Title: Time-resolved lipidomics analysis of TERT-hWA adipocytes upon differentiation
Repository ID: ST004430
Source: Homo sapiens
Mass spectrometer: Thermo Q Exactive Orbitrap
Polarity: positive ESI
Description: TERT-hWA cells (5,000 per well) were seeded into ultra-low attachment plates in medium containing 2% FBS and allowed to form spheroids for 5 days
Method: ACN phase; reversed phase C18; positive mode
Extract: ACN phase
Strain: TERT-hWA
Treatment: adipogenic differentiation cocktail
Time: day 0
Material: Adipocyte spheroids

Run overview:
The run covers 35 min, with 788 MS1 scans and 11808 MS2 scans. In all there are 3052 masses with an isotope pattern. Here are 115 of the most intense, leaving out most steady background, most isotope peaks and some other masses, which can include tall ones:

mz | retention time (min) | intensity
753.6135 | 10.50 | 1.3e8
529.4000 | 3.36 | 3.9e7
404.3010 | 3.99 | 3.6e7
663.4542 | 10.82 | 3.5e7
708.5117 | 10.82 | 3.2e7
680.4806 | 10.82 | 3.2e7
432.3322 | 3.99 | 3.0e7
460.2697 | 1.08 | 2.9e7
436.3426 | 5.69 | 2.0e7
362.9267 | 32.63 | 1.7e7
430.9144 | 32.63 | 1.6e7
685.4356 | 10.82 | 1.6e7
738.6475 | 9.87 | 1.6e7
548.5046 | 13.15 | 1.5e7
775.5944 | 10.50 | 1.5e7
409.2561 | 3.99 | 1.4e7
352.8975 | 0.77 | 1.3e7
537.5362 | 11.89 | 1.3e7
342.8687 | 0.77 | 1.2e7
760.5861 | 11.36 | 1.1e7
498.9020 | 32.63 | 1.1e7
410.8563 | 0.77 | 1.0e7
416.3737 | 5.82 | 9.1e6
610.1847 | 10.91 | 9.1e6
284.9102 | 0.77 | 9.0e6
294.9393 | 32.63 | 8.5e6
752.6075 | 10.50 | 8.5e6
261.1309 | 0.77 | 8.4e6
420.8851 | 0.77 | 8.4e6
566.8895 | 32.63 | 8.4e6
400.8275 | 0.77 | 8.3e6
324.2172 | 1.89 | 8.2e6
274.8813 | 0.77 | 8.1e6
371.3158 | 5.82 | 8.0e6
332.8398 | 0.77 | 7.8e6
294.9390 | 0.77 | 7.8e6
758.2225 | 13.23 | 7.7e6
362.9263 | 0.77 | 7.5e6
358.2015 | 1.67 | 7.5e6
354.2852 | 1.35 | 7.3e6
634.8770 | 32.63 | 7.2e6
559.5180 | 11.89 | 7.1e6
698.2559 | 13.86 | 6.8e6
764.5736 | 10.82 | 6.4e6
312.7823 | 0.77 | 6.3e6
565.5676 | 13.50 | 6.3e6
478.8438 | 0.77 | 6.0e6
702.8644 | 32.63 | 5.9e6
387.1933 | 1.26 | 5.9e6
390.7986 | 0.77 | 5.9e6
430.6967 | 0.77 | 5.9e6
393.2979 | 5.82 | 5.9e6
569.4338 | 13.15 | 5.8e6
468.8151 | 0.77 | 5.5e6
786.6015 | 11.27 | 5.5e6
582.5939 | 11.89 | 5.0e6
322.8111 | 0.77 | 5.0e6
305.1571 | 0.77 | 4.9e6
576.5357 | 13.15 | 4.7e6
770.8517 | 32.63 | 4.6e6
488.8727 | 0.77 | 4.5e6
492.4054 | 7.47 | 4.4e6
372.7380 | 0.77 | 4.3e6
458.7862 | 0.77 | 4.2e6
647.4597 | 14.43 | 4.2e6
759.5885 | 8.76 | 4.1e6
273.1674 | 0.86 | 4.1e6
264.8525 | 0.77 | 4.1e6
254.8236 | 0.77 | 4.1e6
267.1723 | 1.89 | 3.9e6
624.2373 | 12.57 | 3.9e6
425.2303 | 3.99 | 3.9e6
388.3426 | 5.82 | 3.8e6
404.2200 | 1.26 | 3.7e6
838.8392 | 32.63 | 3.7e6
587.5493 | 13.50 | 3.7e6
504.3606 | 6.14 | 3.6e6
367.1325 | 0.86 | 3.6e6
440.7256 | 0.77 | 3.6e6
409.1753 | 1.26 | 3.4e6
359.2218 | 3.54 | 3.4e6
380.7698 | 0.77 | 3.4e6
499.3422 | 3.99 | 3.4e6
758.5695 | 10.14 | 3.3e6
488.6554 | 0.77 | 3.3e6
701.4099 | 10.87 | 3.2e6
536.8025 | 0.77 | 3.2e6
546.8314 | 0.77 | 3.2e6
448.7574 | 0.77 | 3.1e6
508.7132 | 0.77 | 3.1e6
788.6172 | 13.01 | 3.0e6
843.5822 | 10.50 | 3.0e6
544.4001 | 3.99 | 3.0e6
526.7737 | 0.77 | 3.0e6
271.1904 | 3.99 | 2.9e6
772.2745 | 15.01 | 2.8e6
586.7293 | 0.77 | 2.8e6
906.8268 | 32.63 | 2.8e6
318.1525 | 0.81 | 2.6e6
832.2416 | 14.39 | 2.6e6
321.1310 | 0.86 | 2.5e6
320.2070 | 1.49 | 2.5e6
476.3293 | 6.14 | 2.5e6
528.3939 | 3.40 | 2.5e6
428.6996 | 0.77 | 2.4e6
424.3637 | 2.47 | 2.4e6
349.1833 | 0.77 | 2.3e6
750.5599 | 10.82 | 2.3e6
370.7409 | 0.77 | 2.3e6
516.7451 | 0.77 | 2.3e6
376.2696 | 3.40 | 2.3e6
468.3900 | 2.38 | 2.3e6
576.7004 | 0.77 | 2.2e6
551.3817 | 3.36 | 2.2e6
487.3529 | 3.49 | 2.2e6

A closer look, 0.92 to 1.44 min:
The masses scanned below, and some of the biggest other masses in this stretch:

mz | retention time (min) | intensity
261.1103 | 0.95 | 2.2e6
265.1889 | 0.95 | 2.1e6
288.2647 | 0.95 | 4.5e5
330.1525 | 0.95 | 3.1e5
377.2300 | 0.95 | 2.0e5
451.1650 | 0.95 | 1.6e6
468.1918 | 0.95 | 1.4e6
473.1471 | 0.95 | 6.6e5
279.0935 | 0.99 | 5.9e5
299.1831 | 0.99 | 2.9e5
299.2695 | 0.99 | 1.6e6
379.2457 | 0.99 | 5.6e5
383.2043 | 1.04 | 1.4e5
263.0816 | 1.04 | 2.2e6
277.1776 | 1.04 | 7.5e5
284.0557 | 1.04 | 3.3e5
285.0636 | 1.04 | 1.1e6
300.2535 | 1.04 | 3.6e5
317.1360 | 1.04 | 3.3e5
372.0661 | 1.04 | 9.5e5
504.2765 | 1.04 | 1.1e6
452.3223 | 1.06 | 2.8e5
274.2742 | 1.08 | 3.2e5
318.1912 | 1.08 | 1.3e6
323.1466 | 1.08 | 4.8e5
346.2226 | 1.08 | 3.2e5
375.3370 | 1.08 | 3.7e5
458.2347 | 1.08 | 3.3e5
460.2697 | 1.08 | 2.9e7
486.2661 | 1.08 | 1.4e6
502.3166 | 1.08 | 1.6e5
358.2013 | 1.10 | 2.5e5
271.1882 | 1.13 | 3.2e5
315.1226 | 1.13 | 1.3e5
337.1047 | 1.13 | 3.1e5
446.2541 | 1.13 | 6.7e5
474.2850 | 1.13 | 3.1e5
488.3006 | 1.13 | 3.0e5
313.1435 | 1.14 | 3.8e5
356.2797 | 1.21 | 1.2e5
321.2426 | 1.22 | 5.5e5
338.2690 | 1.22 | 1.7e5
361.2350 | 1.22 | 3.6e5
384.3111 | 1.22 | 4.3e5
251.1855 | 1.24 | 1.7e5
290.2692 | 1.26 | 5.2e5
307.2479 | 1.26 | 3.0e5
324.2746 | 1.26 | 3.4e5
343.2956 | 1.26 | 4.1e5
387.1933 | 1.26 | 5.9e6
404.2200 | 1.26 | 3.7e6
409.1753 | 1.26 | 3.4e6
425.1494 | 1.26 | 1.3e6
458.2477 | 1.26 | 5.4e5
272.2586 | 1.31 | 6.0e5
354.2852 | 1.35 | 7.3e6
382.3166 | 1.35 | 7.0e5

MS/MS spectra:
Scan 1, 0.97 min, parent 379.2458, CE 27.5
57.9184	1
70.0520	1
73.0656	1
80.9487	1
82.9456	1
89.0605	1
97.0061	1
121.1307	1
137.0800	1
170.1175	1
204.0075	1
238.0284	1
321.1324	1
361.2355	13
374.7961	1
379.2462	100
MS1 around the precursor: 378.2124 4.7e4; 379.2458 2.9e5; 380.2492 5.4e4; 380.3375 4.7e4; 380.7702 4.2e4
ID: Mass differences fit H2O to 361.2355. Low-mass fragments fit 170.1175 C9H16NO2+. No confident formula. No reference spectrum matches.

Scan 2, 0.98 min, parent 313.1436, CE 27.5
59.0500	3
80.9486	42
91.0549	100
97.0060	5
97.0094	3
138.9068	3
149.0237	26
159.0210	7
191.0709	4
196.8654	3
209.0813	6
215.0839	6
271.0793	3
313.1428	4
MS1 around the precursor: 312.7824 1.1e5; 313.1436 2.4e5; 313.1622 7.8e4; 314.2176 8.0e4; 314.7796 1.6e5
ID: Tentatively Benzyl butyl phthalate, CCCCOC(=O)c1ccccc1C(=O)OCc1ccccc1 or a related isomer (C19H20O4, [M+H]+). A better scan would help confirm this. Confidence 0.56. The spectrum may be mixed.
Structure candidates for C19H20O4 [M+H]+, most likely first:
Benzyl butyl phthalate, CCCCOC(=O)c1ccccc1C(=O)OCc1ccccc1 35%
none of these 65%

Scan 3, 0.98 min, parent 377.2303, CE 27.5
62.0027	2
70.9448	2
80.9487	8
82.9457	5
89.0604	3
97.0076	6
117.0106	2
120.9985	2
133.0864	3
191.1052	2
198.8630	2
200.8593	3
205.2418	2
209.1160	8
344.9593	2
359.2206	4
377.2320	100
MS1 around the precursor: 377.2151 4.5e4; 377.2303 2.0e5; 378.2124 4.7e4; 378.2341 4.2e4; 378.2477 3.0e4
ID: Mass differences fit H2O to 359.2206. Low-mass fragments fit 133.0864 C6H13O3+. No confident formula. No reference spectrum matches.

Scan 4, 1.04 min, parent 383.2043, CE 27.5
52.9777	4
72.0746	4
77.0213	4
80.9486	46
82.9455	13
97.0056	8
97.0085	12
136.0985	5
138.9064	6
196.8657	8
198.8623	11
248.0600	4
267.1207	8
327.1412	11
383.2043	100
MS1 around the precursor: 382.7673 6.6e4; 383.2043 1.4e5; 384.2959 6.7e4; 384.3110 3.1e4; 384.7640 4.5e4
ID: Mass differences fit C4H8 to 327.1412. Ion formula probably C18H32NaO7+. The call may need more than this one scan.

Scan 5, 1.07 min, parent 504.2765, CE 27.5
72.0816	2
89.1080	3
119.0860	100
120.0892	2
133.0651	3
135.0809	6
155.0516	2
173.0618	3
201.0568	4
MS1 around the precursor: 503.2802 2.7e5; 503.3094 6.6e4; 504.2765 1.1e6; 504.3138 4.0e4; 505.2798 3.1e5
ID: Low-mass fragments fit 135.0809 C9H11O+, 119.0860 C9H11+. No confident formula. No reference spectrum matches.

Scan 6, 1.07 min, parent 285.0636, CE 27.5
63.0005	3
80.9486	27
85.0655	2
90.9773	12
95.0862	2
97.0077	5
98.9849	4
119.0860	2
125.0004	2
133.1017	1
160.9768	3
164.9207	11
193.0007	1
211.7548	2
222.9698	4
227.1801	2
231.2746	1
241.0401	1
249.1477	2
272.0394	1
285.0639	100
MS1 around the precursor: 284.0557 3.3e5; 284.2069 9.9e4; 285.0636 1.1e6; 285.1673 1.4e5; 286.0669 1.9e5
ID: Ion formula C16H10N2NaO2+; adduct and structure open. This ion alone may not settle the call.

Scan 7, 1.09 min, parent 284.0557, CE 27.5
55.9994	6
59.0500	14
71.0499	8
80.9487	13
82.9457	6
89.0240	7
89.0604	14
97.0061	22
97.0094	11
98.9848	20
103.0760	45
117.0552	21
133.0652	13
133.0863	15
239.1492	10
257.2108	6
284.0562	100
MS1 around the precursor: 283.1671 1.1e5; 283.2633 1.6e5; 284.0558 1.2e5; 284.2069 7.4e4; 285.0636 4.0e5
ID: Low-mass fragments fit 133.0863 C6H13O3+, 117.0552 C5H9O3+, 103.0760 C5H11O2+, 89.0604 C4H9O2+, 89.0240 C3H5O3+. No confident formula. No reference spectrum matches. The spectrum may be mixed.

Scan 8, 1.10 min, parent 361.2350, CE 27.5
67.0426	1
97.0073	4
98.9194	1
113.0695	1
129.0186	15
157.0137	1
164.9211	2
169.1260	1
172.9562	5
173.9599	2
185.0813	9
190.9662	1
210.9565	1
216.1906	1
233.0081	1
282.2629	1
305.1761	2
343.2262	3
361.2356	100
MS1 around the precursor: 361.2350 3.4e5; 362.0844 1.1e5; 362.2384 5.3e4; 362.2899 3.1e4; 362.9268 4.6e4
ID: Ion formula probably C20H34NaO4+. This ion alone may not settle the call. Confidence 0.82.

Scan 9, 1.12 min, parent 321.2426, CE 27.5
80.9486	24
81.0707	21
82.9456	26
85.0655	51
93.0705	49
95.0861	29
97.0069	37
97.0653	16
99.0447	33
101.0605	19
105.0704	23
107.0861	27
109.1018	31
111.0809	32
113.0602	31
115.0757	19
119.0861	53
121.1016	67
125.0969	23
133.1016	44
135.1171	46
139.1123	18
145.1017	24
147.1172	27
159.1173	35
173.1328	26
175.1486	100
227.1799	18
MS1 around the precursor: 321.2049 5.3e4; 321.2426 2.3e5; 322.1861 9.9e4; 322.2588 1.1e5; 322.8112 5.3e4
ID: Fragment formulas: 175.1486 C13H19+, 135.1171 C10H15+, 121.1016 C9H13+, 119.0861 C9H11+, 93.0705 C7H9+, 85.0655 C5H9O+. Likely formula C20H32O3 ([M+H]+, ion C20H33O3+). Confidence 0.73.

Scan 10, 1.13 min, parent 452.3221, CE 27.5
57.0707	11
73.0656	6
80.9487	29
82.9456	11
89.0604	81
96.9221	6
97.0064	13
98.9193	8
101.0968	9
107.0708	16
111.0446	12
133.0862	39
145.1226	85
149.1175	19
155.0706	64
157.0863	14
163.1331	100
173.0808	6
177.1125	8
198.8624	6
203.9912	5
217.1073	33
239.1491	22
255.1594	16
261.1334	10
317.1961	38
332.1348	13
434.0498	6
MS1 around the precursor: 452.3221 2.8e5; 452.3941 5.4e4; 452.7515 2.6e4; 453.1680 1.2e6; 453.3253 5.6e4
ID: Fragments: 217.1073 C10H17O5+, 163.1331 C8H19O3+, 155.0706 C8H11O3+, 145.1226 C8H17O2+, 133.0862 C6H13O3+, 89.0604 C4H9O2+. Likely Bis[2-(2-butoxyethoxy)ethyl] hexandioate, CCCCOCCOCCOC(=O)CCCCC(=O)OCCOCCOCCCC (C22H42O8, [M+NH4]+). Confidence 0.71.
Structure candidates for C22H42O8 [M+NH4]+, most likely first:
Bis[2-(2-butoxyethoxy)ethyl] hexandioate, CCCCOCCOCCOC(=O)CCCCC(=O)OCCOCCOCCCC 71%
none of these 29%

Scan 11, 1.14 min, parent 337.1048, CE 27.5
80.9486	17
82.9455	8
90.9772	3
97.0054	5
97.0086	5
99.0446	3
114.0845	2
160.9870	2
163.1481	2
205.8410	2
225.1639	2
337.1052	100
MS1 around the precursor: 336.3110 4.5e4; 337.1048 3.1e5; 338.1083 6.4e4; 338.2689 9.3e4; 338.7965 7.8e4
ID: Ion formula probably C18H18NaO5+. This ion alone may not settle the call.

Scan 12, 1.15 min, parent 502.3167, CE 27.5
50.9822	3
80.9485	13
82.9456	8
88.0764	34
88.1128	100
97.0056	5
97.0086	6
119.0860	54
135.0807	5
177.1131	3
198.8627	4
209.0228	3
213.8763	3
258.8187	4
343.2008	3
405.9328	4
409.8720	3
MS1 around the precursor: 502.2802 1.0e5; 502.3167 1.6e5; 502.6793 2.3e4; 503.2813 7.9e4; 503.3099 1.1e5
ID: Low-mass fragments fit 135.0807 C9H11O+, 119.0860 C9H11+, 88.1128 C5H14N+, 88.0764 C4H10NO+. Ranked ion formulas (unconfirmed): C29H44NO6+, score 0.64. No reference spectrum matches.

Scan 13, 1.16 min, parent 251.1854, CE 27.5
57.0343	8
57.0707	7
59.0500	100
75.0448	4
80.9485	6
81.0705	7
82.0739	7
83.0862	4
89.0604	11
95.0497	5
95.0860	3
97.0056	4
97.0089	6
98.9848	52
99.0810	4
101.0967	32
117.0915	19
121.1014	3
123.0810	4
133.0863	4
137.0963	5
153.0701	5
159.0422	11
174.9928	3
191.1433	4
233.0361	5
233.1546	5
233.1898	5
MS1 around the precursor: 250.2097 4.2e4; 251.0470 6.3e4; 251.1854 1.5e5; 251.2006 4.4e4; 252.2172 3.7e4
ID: Peaks explained: 117.0915 C6H13O2+, 101.0967 C6H13O+, 59.0500 C3H7O+. Likely formula C12H26O5 ([M+H]+, ion C12H27O5+). Confidence 0.96.
Structure candidates for C12H26O5 [M+H]+, most likely first:
Tetrapropylene glycol, CC(O)COC(C)COC(C)COC(C)CO 31%
1-[2-[2-(2-hydroxypropoxy)propoxy]propoxy]propan-2-ol, CC(O)COCC(C)OCC(C)OCC(C)O 6%
3-[3-[3-(3-hydroxypropoxy)propoxy]propoxy]propan-1-ol, OCCCOCCCOCCCOCCCO 5%
CC(O)COC(C)COCC(C)OCC(C)O 3%
none of these 55%

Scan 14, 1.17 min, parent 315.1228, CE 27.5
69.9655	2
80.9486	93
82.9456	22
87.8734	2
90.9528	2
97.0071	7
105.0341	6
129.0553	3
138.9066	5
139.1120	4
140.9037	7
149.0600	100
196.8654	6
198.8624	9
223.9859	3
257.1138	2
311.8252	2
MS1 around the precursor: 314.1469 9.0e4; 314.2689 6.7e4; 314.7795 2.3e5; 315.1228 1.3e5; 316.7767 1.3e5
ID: Assigned product ions: 149.0600 C9H9O2+, 105.0341 C7H5O+. [M+H]+ of C18H18O5; best candidate, uncertain: Diethylene glycol dibenzoate, O=C(OCCOCCOC(=O)c1ccccc1)c1ccccc1. The spectrum may be mixed.

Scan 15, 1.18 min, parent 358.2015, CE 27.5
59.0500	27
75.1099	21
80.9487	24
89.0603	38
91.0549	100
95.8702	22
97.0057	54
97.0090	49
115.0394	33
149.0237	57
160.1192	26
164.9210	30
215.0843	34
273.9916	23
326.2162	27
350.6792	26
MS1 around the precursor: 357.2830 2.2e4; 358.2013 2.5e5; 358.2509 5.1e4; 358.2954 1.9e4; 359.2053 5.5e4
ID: Fragment formulas: 149.0237 C8H5O3+, 115.0394 C5H7O3+, 91.0549 C7H7+. Ion formula probably C21H28NO4+. Much of the strong signal is not assigned to this ion.

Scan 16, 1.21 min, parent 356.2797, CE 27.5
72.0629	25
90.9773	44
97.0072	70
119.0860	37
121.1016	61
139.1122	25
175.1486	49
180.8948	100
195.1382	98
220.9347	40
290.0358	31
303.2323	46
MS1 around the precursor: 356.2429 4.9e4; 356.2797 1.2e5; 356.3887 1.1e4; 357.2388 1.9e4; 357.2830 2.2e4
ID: Ion formula probably C20H38NO4+. A better scan would help confirm this. Confidence 0.73.

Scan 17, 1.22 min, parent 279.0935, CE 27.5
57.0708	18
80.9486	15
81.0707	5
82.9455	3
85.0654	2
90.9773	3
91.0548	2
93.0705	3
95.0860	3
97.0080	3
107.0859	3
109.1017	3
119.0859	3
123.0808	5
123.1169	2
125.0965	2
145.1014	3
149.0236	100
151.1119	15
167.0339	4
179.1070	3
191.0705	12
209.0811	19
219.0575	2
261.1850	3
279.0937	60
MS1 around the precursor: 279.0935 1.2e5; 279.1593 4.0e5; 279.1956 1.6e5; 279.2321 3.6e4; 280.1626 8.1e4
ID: Ion formula probably C18H16OP+. A better scan would help confirm this. Much of the strong signal is not assigned to this ion. The spectrum may be mixed.

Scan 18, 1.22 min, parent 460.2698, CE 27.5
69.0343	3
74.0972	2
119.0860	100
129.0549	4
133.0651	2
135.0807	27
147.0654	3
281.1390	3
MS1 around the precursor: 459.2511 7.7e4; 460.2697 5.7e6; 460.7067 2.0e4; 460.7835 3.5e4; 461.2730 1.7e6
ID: Assigned product ions: 135.0807 C9H11O+, 119.0860 C9H11+. Level 4: C26H38NO6+.

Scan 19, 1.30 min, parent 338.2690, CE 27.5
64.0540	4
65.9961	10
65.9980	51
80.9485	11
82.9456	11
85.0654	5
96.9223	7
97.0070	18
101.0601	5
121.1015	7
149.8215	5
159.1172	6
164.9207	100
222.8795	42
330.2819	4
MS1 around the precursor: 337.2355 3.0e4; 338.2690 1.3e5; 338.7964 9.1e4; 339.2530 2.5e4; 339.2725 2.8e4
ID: Ion formula C20H36NO3+; adduct and structure open. This ion alone may not settle the call. Much of the strong signal is not assigned to this ion.

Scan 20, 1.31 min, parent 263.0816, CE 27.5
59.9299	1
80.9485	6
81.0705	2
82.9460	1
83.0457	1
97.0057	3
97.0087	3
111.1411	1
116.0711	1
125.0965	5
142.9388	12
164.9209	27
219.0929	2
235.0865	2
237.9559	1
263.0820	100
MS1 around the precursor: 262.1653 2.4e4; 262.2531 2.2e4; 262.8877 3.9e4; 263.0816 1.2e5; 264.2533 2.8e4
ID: Low-mass fragments fit 125.0965 C8H13O+, 81.0705 C6H9+. No confident formula. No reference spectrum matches.

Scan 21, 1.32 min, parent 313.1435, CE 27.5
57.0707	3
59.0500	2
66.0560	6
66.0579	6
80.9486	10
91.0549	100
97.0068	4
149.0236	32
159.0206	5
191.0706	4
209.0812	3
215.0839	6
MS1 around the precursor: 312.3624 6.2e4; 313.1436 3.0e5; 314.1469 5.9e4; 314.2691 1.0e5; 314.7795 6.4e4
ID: Assigned ions: 191.0706 C11H11O3+, 149.0236 C8H5O3+, 91.0549 C7H7+. [M+H]+ of C19H20O4; probably Benzyl butyl phthalate, CCCCOC(=O)c1ccccc1C(=O)OCc1ccccc1 or a near isomer. Confidence 0.82.

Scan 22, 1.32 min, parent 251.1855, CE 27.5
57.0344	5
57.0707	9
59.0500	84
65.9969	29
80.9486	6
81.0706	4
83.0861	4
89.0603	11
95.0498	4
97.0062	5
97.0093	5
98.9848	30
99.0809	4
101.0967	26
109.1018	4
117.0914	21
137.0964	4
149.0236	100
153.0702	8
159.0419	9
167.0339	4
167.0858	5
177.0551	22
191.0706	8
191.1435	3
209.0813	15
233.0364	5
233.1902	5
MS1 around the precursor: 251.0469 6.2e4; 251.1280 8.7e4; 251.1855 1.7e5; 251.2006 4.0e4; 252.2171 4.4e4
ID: Ion formula probably C12H27O5+. A better scan would help confirm this. The spectrum may be mixed.

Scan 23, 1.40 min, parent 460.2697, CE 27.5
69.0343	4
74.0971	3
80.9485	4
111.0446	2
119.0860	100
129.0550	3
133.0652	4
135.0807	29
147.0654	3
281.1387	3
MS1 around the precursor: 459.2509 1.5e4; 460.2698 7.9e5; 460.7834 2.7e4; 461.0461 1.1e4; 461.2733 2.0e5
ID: Precursor ion composition C26H38NO6+; no structure assigned.

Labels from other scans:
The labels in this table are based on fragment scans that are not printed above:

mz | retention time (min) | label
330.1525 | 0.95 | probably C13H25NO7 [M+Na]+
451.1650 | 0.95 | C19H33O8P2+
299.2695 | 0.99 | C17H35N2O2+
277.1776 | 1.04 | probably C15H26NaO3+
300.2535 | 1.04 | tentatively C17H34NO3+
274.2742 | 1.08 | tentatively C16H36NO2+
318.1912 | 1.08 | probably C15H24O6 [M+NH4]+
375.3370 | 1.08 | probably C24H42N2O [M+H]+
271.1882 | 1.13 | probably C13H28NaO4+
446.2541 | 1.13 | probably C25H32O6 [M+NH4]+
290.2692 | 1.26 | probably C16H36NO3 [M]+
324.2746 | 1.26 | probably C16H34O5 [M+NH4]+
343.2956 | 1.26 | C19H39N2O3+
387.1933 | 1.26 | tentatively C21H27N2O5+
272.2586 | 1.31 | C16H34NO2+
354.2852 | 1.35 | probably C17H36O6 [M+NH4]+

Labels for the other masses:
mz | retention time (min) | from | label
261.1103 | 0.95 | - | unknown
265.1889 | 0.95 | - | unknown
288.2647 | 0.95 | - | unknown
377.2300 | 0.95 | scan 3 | unknown
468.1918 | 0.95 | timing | probably [M+NH4]+ of the molecule that gives 451.1650 (C19H32O8P2)
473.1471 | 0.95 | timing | probably [M+Na]+ of the molecule that gives 451.1650 (C19H32O8P2)
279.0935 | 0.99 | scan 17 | tentatively C18H16OP+ (the spectrum may be mixed)
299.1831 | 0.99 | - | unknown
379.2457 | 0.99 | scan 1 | unknown
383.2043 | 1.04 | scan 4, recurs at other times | tentatively C18H32NaO7+ (perhaps background, or a peak's tail)
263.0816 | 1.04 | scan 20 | unknown
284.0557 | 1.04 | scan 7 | unknown
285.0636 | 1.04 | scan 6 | probably C16H10N2NaO2+
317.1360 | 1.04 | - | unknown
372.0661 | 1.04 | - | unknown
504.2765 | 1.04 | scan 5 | unknown
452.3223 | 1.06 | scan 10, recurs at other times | likely Bis[2-(2-butoxyethoxy)ethyl] hexandioate, C22H42O8 [M+NH4]+, usually a lab contaminant (perhaps background, or a peak's tail)
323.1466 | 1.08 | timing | probably [M+Na]+ of the molecule that gives 318.1912 (C15H24O6)
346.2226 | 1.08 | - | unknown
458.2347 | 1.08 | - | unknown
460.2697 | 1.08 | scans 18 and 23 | C26H38NO6+
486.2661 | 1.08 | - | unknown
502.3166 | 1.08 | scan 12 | unknown
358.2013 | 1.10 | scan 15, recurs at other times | tentatively C21H28NO4+ (the spectrum may be mixed) (perhaps background, or a peak's tail)
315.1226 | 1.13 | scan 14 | tentatively Diethylene glycol dibenzoate, C18H18O5 [M+H]+ (the spectrum may be mixed), usually a lab contaminant
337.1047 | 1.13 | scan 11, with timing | probably [M+Na]+ of the molecule that gives 315.1226 (tentatively Diethylene glycol dibenzoate), usually a lab contaminant
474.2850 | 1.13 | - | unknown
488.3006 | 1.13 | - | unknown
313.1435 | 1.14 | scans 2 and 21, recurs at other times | likely Benzyl butyl phthalate or an isomer, C19H20O4 [M+H]+, usually a lab contaminant (perhaps background, or a peak's tail)
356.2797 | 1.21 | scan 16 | tentatively C20H38NO4+
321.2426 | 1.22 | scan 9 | probably C20H32O3 [M+H]+
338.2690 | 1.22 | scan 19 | probably C20H36NO3+ (the spectrum may be mixed)
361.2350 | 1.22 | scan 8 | tentatively C20H34NaO4+
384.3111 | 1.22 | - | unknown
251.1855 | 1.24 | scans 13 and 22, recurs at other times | probably C12H26O5 [M+H]+ (perhaps background, or a peak's tail)
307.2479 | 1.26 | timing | probably [M+H]+ of the molecule that gives 324.2746 (C16H34O5)
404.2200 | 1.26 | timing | probably [M+NH4]+ of the molecule that gives 387.1933 (tentatively C21H26N2O5)
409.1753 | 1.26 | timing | probably [M+Na]+ of the molecule that gives 387.1933 (tentatively C21H26N2O5)
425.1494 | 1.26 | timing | probably [M+K]+ of the molecule that gives 387.1933 (tentatively C21H26N2O5)
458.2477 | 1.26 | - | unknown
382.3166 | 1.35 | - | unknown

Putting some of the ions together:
- At 0.95 min, 3 masses probably come from one molecule, C19H32O8P2: 451.1650 [M+H]+, 473.1471 [M+Na]+ and 468.1918 [M+NH4]+.
- At 1.08 min, 2 masses probably come from one molecule, C15H24O6: 318.1912 [M+NH4]+ and 323.1466 [M+Na]+.
- At 1.13 min, 2 masses probably come from one molecule, tentatively Diethylene glycol dibenzoate (C18H18O5), usually a lab contaminant: 315.1226 [M+H]+ and 337.1047 [M+Na]+.
- At 1.26 min, 2 masses probably come from one molecule, C16H34O5: 324.2746 [M+NH4]+ and 307.2479 [M+H]+.
- At 1.26 min, 4 masses probably come from one molecule, C21H26N2O5: 387.1933 [M+H]+, 409.1753 [M+Na]+, 404.2200 [M+NH4]+ and 425.1494 [M+K]+.